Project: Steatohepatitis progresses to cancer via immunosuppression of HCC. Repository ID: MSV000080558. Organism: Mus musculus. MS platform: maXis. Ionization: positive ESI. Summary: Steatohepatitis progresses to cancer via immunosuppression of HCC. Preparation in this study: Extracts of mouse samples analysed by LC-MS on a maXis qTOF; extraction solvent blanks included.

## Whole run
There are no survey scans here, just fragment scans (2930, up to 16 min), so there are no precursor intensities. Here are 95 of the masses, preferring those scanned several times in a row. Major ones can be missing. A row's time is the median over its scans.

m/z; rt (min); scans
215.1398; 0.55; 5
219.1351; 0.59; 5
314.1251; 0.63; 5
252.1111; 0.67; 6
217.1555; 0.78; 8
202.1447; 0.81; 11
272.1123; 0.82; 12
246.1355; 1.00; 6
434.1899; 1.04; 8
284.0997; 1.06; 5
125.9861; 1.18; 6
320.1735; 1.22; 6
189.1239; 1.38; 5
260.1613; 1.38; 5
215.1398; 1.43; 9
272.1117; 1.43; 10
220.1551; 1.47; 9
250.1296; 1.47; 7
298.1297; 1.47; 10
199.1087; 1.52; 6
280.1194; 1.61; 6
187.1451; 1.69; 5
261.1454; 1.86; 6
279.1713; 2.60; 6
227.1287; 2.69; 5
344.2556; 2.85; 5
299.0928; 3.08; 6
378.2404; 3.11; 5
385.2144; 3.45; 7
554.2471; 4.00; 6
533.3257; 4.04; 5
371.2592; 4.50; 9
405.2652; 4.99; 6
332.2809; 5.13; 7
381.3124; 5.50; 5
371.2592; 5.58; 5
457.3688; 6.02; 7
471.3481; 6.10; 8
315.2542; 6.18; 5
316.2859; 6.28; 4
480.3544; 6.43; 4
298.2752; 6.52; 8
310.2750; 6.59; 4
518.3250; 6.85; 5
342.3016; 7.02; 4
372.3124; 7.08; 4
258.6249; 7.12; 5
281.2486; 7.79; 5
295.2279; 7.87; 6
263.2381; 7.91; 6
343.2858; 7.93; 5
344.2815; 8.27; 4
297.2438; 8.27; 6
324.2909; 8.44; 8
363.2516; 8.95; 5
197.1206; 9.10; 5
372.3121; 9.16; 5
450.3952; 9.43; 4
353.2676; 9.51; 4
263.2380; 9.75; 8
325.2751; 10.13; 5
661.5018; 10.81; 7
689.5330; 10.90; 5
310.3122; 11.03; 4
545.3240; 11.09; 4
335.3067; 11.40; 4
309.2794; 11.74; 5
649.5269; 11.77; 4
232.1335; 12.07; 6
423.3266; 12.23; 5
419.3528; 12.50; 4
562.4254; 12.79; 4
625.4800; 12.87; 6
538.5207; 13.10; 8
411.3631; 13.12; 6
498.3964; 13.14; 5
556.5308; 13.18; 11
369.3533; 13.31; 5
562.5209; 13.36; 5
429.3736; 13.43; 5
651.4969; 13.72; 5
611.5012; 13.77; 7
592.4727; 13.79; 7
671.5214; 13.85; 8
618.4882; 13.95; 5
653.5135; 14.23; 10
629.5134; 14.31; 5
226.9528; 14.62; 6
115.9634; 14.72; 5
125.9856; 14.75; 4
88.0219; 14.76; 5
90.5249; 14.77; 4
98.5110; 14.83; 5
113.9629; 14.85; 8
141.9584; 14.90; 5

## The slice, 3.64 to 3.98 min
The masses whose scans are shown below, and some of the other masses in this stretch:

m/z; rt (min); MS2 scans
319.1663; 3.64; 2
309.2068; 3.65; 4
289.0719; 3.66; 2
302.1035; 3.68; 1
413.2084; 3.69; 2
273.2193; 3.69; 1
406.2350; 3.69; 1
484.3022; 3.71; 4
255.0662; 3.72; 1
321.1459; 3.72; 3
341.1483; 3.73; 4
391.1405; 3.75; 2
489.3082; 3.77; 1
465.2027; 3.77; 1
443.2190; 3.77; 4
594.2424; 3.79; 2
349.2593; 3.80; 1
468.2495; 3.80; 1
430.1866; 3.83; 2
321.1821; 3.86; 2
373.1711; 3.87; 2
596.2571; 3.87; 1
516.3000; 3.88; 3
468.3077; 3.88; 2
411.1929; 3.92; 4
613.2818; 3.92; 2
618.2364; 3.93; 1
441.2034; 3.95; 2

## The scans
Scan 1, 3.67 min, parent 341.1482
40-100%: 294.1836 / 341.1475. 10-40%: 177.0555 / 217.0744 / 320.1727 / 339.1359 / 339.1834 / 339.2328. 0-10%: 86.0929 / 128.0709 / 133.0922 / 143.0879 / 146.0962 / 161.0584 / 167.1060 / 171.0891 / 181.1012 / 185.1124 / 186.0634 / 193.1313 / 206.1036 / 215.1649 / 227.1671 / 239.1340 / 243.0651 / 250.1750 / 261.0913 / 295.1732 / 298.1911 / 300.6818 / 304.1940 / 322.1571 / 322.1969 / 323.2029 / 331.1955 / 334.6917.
Tentative composition C17H22N2NaO4+. This ion alone may not settle the call.

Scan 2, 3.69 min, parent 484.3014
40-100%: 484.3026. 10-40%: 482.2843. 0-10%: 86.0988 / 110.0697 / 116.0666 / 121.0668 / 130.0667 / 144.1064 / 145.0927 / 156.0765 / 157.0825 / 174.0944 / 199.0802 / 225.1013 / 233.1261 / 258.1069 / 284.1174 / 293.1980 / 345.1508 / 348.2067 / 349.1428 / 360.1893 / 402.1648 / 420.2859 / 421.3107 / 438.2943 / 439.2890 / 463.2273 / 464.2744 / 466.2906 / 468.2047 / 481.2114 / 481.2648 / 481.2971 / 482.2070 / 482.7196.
Mass differences fit H2O to 466.2906, CH2O2 to 438.2943. Small ions: 156.0765 C6H10N3O2+. No formula scored well. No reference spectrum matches.

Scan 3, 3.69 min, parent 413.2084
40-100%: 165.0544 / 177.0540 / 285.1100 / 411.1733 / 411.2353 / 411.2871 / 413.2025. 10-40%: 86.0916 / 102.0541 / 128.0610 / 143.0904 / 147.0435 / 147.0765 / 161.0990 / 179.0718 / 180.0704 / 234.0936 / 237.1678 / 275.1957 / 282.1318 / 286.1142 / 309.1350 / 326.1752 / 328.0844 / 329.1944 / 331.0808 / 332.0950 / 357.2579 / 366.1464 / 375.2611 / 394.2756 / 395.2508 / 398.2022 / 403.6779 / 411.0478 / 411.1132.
Tentative composition C23H29N2O5+.

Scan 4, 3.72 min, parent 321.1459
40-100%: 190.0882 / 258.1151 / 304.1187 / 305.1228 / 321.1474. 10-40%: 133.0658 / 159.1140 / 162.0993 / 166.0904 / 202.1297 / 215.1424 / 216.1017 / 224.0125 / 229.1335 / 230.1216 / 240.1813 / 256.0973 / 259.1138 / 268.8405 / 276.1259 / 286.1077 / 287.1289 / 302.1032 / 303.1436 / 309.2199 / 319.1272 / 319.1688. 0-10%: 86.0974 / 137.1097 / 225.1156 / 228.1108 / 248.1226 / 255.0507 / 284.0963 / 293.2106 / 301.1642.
Mass differences fit NH3 to 304.1187, H2O + NH3 to 286.1077. No formula scored well. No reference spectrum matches.

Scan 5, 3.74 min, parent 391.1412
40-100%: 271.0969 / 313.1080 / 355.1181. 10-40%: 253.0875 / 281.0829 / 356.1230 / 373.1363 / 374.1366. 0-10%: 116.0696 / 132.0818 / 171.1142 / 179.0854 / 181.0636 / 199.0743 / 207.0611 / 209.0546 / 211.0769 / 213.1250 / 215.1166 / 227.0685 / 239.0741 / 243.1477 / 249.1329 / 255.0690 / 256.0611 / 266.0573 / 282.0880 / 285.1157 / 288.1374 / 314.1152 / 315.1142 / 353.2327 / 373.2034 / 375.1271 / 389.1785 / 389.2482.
The ion is C20H23O8+. A better scan would help confirm this. (p = 0.93).
Annotated peaks:
- m/z 179.0854 C14H11+
- m/z 181.0636 C13H9O+
- m/z 199.0743 C13H11O2+
- m/z 271.0969 C16H15O4+
- m/z 313.1080 C18H17O5+ (C2H6O3 lost)
- m/z 355.1181 C20H19O6+ (2 H2O lost)
- m/z 374.1366 C20H22O7+•

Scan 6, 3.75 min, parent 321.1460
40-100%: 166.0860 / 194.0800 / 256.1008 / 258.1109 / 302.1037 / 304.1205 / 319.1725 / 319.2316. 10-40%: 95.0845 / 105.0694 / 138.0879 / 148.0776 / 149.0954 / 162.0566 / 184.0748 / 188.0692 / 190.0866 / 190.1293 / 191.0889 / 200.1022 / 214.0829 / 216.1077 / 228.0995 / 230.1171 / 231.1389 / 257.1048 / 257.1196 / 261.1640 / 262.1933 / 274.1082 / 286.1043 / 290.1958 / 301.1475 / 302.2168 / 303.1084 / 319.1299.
Small ions: 105.0694 C8H9+, 95.0845 C7H11+. No formula scored well. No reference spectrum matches.

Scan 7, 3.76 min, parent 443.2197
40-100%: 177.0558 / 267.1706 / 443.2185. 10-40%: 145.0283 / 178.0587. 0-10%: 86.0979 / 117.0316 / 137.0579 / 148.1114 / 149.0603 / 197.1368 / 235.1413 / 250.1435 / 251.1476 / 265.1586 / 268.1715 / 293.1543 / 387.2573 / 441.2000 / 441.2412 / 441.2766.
The ion is C24H31N2O6+.

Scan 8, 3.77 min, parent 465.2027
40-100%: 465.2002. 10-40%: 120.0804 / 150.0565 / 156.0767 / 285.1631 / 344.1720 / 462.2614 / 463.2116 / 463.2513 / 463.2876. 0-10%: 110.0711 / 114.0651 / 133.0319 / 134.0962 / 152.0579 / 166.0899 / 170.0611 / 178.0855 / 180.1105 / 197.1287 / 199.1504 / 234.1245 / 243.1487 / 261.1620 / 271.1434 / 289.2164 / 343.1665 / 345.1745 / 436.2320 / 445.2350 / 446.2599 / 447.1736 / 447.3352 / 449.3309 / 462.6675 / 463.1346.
Tentative composition C24H30N2NaO6+. This ion alone may not settle the call.

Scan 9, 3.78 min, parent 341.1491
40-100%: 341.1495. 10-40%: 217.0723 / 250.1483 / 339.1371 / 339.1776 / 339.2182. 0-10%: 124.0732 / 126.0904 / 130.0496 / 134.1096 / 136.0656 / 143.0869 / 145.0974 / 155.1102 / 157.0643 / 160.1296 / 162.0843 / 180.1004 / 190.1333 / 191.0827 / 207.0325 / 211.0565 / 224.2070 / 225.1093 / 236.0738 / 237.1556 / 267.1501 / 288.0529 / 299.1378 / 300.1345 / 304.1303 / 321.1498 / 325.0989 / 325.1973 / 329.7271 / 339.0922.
Mass differences fit C2H2O to 299.1378. Small ions: 130.0496 C5H8NO3+. No formula scored well. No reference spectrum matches.

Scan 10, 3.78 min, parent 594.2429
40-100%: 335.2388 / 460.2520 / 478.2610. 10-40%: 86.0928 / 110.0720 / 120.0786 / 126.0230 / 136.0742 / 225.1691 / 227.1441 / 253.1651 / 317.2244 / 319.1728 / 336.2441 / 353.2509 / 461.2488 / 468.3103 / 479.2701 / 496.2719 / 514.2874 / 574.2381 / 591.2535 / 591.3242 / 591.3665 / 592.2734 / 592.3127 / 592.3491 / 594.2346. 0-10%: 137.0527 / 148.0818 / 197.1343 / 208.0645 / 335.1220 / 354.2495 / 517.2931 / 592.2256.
Tentative composition C26H44NO10S2+. (p = 0.84). Likely class: Steroids and steroid derivatives.
Possible structures for C26H43NO10S2 [M+H]+ (probability):
- Taurocholenate sulfate, CC(C=CC(=O)NCCS(=O)(=O)O)C1CCC2C3C(O)CC4CC(OS(=O)(=O)O)CCC4(C)C3CC(O)C12C, p=19%
- CC(CCC(=O)NCCS(=O)(=O)O)C1CCC2C3C(O)C=C4CC(OS(=O)(=O)O)CCC4(C)C3CC(O)C12C, p=17%
- not listed, p=64%
Annotated peaks:
- m/z 208.0645 C7H14NO4S+
- m/z 227.1441 C16H19O+
- m/z 253.1651 C11H25O6+
- m/z 317.2244 C24H29+
- m/z 319.1728 C19H27O2S+
- m/z 335.2388 C21H35OS+
- m/z 353.2509 C21H37O2S+
- m/z 354.2495 C16H36NO7+
- m/z 496.2719 C26H42NO6S+ (H2O4S lost)
- m/z 594.2346 C26H44NO10S2+ (precursor)

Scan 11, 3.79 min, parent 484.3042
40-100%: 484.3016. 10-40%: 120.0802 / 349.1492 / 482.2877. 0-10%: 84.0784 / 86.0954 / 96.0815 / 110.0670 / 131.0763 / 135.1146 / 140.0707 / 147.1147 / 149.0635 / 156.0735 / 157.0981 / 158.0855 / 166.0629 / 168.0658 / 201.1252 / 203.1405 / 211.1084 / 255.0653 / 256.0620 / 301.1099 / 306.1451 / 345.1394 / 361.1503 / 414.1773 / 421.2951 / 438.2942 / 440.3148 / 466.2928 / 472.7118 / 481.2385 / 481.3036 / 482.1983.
Mass differences fit H2O to 466.2928. Small ions: 168.0658 C8H10NO3+, 140.0707 C7H10NO2+, 120.0802 C8H10N+, 96.0815 C6H10N+. No formula scored well. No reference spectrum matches.

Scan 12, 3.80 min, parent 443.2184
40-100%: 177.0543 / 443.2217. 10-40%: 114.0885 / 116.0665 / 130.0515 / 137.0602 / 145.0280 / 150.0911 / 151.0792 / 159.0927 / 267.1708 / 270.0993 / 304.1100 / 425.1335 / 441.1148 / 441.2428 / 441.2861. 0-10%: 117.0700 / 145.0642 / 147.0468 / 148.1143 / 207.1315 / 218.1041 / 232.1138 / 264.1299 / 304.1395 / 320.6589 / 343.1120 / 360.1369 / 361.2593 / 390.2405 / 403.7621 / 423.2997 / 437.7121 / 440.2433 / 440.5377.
Tentative composition C24H31N2O6+. (p = 0.64).
Annotated peaks:
- m/z 117.0700 C9H9+
- m/z 130.0515 C8H6N2+•
- m/z 137.0602 C8H9O2+
- m/z 145.0280 C9H5O2+
- m/z 145.0642 C10H9O+
- m/z 150.0911 C9H12NO+
- m/z 177.0543 C10H9O3+
- m/z 267.1708 C14H23N2O3+
- m/z 270.0993 C15H14N2O3+•
- m/z 443.2217 C24H31N2O6+ (precursor)

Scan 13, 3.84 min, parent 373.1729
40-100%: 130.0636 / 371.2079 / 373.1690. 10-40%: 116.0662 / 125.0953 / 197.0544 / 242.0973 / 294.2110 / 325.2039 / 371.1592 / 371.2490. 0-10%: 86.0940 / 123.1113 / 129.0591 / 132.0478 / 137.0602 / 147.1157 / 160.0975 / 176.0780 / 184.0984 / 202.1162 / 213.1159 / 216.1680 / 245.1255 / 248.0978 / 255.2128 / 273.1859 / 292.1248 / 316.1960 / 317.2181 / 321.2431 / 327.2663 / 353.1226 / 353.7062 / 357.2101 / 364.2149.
Small ions: 160.0975 C7H14NO3+, 137.0602 C8H9O2+. No formula scored well. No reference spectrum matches.

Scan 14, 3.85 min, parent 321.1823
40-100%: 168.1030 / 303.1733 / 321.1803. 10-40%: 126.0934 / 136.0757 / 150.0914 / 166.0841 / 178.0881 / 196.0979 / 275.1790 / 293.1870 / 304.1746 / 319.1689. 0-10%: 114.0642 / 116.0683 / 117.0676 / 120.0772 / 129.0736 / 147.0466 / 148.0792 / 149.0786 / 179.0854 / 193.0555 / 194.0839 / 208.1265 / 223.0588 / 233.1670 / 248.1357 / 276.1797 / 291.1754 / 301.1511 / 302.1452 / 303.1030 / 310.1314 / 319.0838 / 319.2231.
Tentative composition C17H25N2O4+. A better scan would help confirm this.

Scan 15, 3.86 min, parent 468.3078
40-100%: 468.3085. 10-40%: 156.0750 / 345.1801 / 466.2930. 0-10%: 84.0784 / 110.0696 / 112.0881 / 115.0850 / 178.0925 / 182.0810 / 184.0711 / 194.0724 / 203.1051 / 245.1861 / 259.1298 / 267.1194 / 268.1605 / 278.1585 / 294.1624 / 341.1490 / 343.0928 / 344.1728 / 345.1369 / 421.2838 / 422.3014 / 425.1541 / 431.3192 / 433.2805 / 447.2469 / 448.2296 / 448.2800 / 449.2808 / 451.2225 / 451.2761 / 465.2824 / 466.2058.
Tentative composition C24H42N3O6+.

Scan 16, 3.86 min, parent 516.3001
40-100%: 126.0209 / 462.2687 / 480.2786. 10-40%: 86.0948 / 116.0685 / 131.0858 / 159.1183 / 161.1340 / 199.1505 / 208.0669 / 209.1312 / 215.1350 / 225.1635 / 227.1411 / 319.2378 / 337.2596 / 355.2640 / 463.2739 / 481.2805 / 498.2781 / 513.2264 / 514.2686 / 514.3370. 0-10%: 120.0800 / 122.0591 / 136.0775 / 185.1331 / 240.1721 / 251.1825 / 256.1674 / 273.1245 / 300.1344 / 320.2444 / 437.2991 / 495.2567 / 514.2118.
Likely formula C26H45NO7S ([M+H]+, ion C26H46NO7S+). (p = 0.70). Likely class: Steroids and steroid derivatives.
Possible structures for C26H45NO7S [M+H]+ (probability):
- taurohyocholic acid, CC(CCC(=O)NCCS(=O)(=O)O)C1CCC2C3C(O)C(O)C4CC(O)CCC4(C)C3CCC12C, p=10%
- CC(CCC(=O)NCCS(=O)(=O)O)C1CCC2C3(O)CCC4CC(O)CCC4(C)C3CC(O)C12C, p=7%
- not listed, p=83%
Annotated peaks:
- m/z 120.0800 C8H10N+
- m/z 122.0591 C7H8NO+
- m/z 126.0209 C2H8NO3S+
- m/z 131.0858 C10H11+
- m/z 185.1331 C14H17+
- m/z 199.1505 C12H23S+
- m/z 209.1312 C16H17+
- m/z 225.1635 C17H21+
- m/z 251.1825 C16H27S+
- m/z 320.2444 C16H34NO5+
- m/z 337.2596 C17H37O6+
- m/z 355.2640 C24H35O2+
- m/z 462.2687 C26H40NO4S+ (3 H2O lost)
- m/z 480.2786 C26H42NO5S+ (2 H2O lost)

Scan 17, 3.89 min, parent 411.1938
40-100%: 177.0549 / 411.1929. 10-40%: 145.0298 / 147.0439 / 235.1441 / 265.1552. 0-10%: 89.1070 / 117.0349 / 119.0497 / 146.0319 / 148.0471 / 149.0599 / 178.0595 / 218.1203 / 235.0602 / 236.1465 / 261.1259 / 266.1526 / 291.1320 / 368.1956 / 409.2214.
Likely COc1cc(C=CC(=O)NCCCCNC(=O)C=Cc2ccc(O)cc2)ccc1O (C23H26N2O5, [M+H]+). (p = 0.71). Likely class: Cinnamic acids and derivatives.
Possible structures for C23H26N2O5 [M+H]+ (probability):
- COc1cc(C=CC(=O)NCCCCNC(=O)C=Cc2ccc(O)cc2)ccc1O, p=71%
- Coumaroyl feruloylputrescine, COc1cc(C=CC(=O)N(CCCCN)C(=O)C=Cc2ccc(O)cc2)ccc1O, p=4%
- not listed, p=25%
Annotated peaks:
- m/z 147.0439 C9H7O2+ coumaroyl acylium
- m/z 149.0599 C9H9O2+
- m/z 177.0549 C10H9O3+ feruloyl acylium
- m/z 235.1441 C13H19N2O2+ (*NCCCCNC(=O)C=Cc1ccc(O)cc1)
- m/z 265.1552 C14H21N2O3+
- m/z 291.1320 C15H19N2O4+ (*C(=O)NCCCCNC(=O)C=Cc1ccc(O)c(OC)c1)
- m/z 411.1929 C23H27N2O5+ (precursor)

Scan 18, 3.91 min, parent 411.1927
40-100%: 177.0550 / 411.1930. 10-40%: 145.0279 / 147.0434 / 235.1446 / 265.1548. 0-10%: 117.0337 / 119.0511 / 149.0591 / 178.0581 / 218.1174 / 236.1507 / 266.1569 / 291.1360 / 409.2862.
Tentatively COc1cc(C=CC(=O)NCCCCNC(=O)C=Cc2ccc(O)cc2)ccc1O (C23H26N2O5, [M+H]+). (p = 0.70). Likely class: Cinnamic acids and derivatives.
Possible structures for C23H26N2O5 [M+H]+ (probability):
- COc1cc(C=CC(=O)NCCCCNC(=O)C=Cc2ccc(O)cc2)ccc1O, p=70%
- Coumaroyl feruloylputrescine, COc1cc(C=CC(=O)N(CCCCN)C(=O)C=Cc2ccc(O)cc2)ccc1O, p=4%
- not listed, p=26%
Annotated peaks:
- m/z 117.0337 C8H5O+
- m/z 145.0279 C9H5O2+
- m/z 147.0434 C9H7O2+
- m/z 177.0550 C10H9O3+
- m/z 218.1174 C13H16NO2+
- m/z 235.1446 C13H19N2O2+
- m/z 265.1548 C14H21N2O3+
- m/z 411.1930 C23H27N2O5+ (precursor)

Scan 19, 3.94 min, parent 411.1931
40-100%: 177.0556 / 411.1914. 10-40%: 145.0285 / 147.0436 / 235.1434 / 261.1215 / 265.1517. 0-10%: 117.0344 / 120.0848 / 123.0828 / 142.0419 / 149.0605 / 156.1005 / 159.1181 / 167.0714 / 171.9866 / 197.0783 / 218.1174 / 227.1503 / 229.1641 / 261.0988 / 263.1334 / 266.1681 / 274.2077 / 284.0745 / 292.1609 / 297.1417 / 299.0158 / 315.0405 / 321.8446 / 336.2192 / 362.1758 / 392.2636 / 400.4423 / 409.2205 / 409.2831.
Likely formula C23H26N2O5 ([M+H]+, ion C23H27N2O5+).

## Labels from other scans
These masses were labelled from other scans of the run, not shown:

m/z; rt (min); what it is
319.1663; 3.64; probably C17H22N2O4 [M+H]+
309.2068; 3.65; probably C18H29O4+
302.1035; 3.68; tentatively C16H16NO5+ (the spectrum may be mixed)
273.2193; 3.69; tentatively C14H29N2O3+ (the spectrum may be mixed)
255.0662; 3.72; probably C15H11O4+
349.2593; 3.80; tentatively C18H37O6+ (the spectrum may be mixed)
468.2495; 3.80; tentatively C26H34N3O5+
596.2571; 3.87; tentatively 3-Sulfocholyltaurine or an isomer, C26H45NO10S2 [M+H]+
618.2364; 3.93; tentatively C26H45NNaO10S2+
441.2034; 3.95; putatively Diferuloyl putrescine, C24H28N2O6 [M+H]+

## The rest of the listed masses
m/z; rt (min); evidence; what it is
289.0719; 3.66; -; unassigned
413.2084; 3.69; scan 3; tentatively C23H29N2O5+
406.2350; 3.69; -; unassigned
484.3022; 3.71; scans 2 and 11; unassigned
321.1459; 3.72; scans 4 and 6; unassigned
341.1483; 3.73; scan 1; tentatively C17H22N2NaO4+
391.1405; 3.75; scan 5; probably C20H23O8+
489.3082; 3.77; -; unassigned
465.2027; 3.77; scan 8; tentatively C24H30N2NaO6+
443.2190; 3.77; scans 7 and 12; probably C24H31N2O6+
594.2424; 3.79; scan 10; tentatively C26H44NO10S2+
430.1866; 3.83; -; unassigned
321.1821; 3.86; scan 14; tentatively C17H25N2O4+
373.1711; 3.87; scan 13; unassigned
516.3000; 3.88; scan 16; probably C26H45NO7S [M+H]+
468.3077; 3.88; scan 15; tentatively C24H42N3O6+
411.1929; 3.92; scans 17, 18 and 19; likely COc1cc(C=CC(=O)NCCCCNC(=O)C=Cc2ccc(O)cc2)ccc1O, C23H26N2O5 [M+H]+
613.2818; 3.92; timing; probably [M+NH4]+ of the molecule that gives 596.2571 (tentatively 3-Sulfocholyltaurine or an isomer)

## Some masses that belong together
- At 3.87 min, 2 masses probably come from one molecule, tentatively 3-Sulfocholyltaurine or an isomer (C26H45NO10S2): 596.2571 [M+H]+ and 613.2818 [M+NH4]+.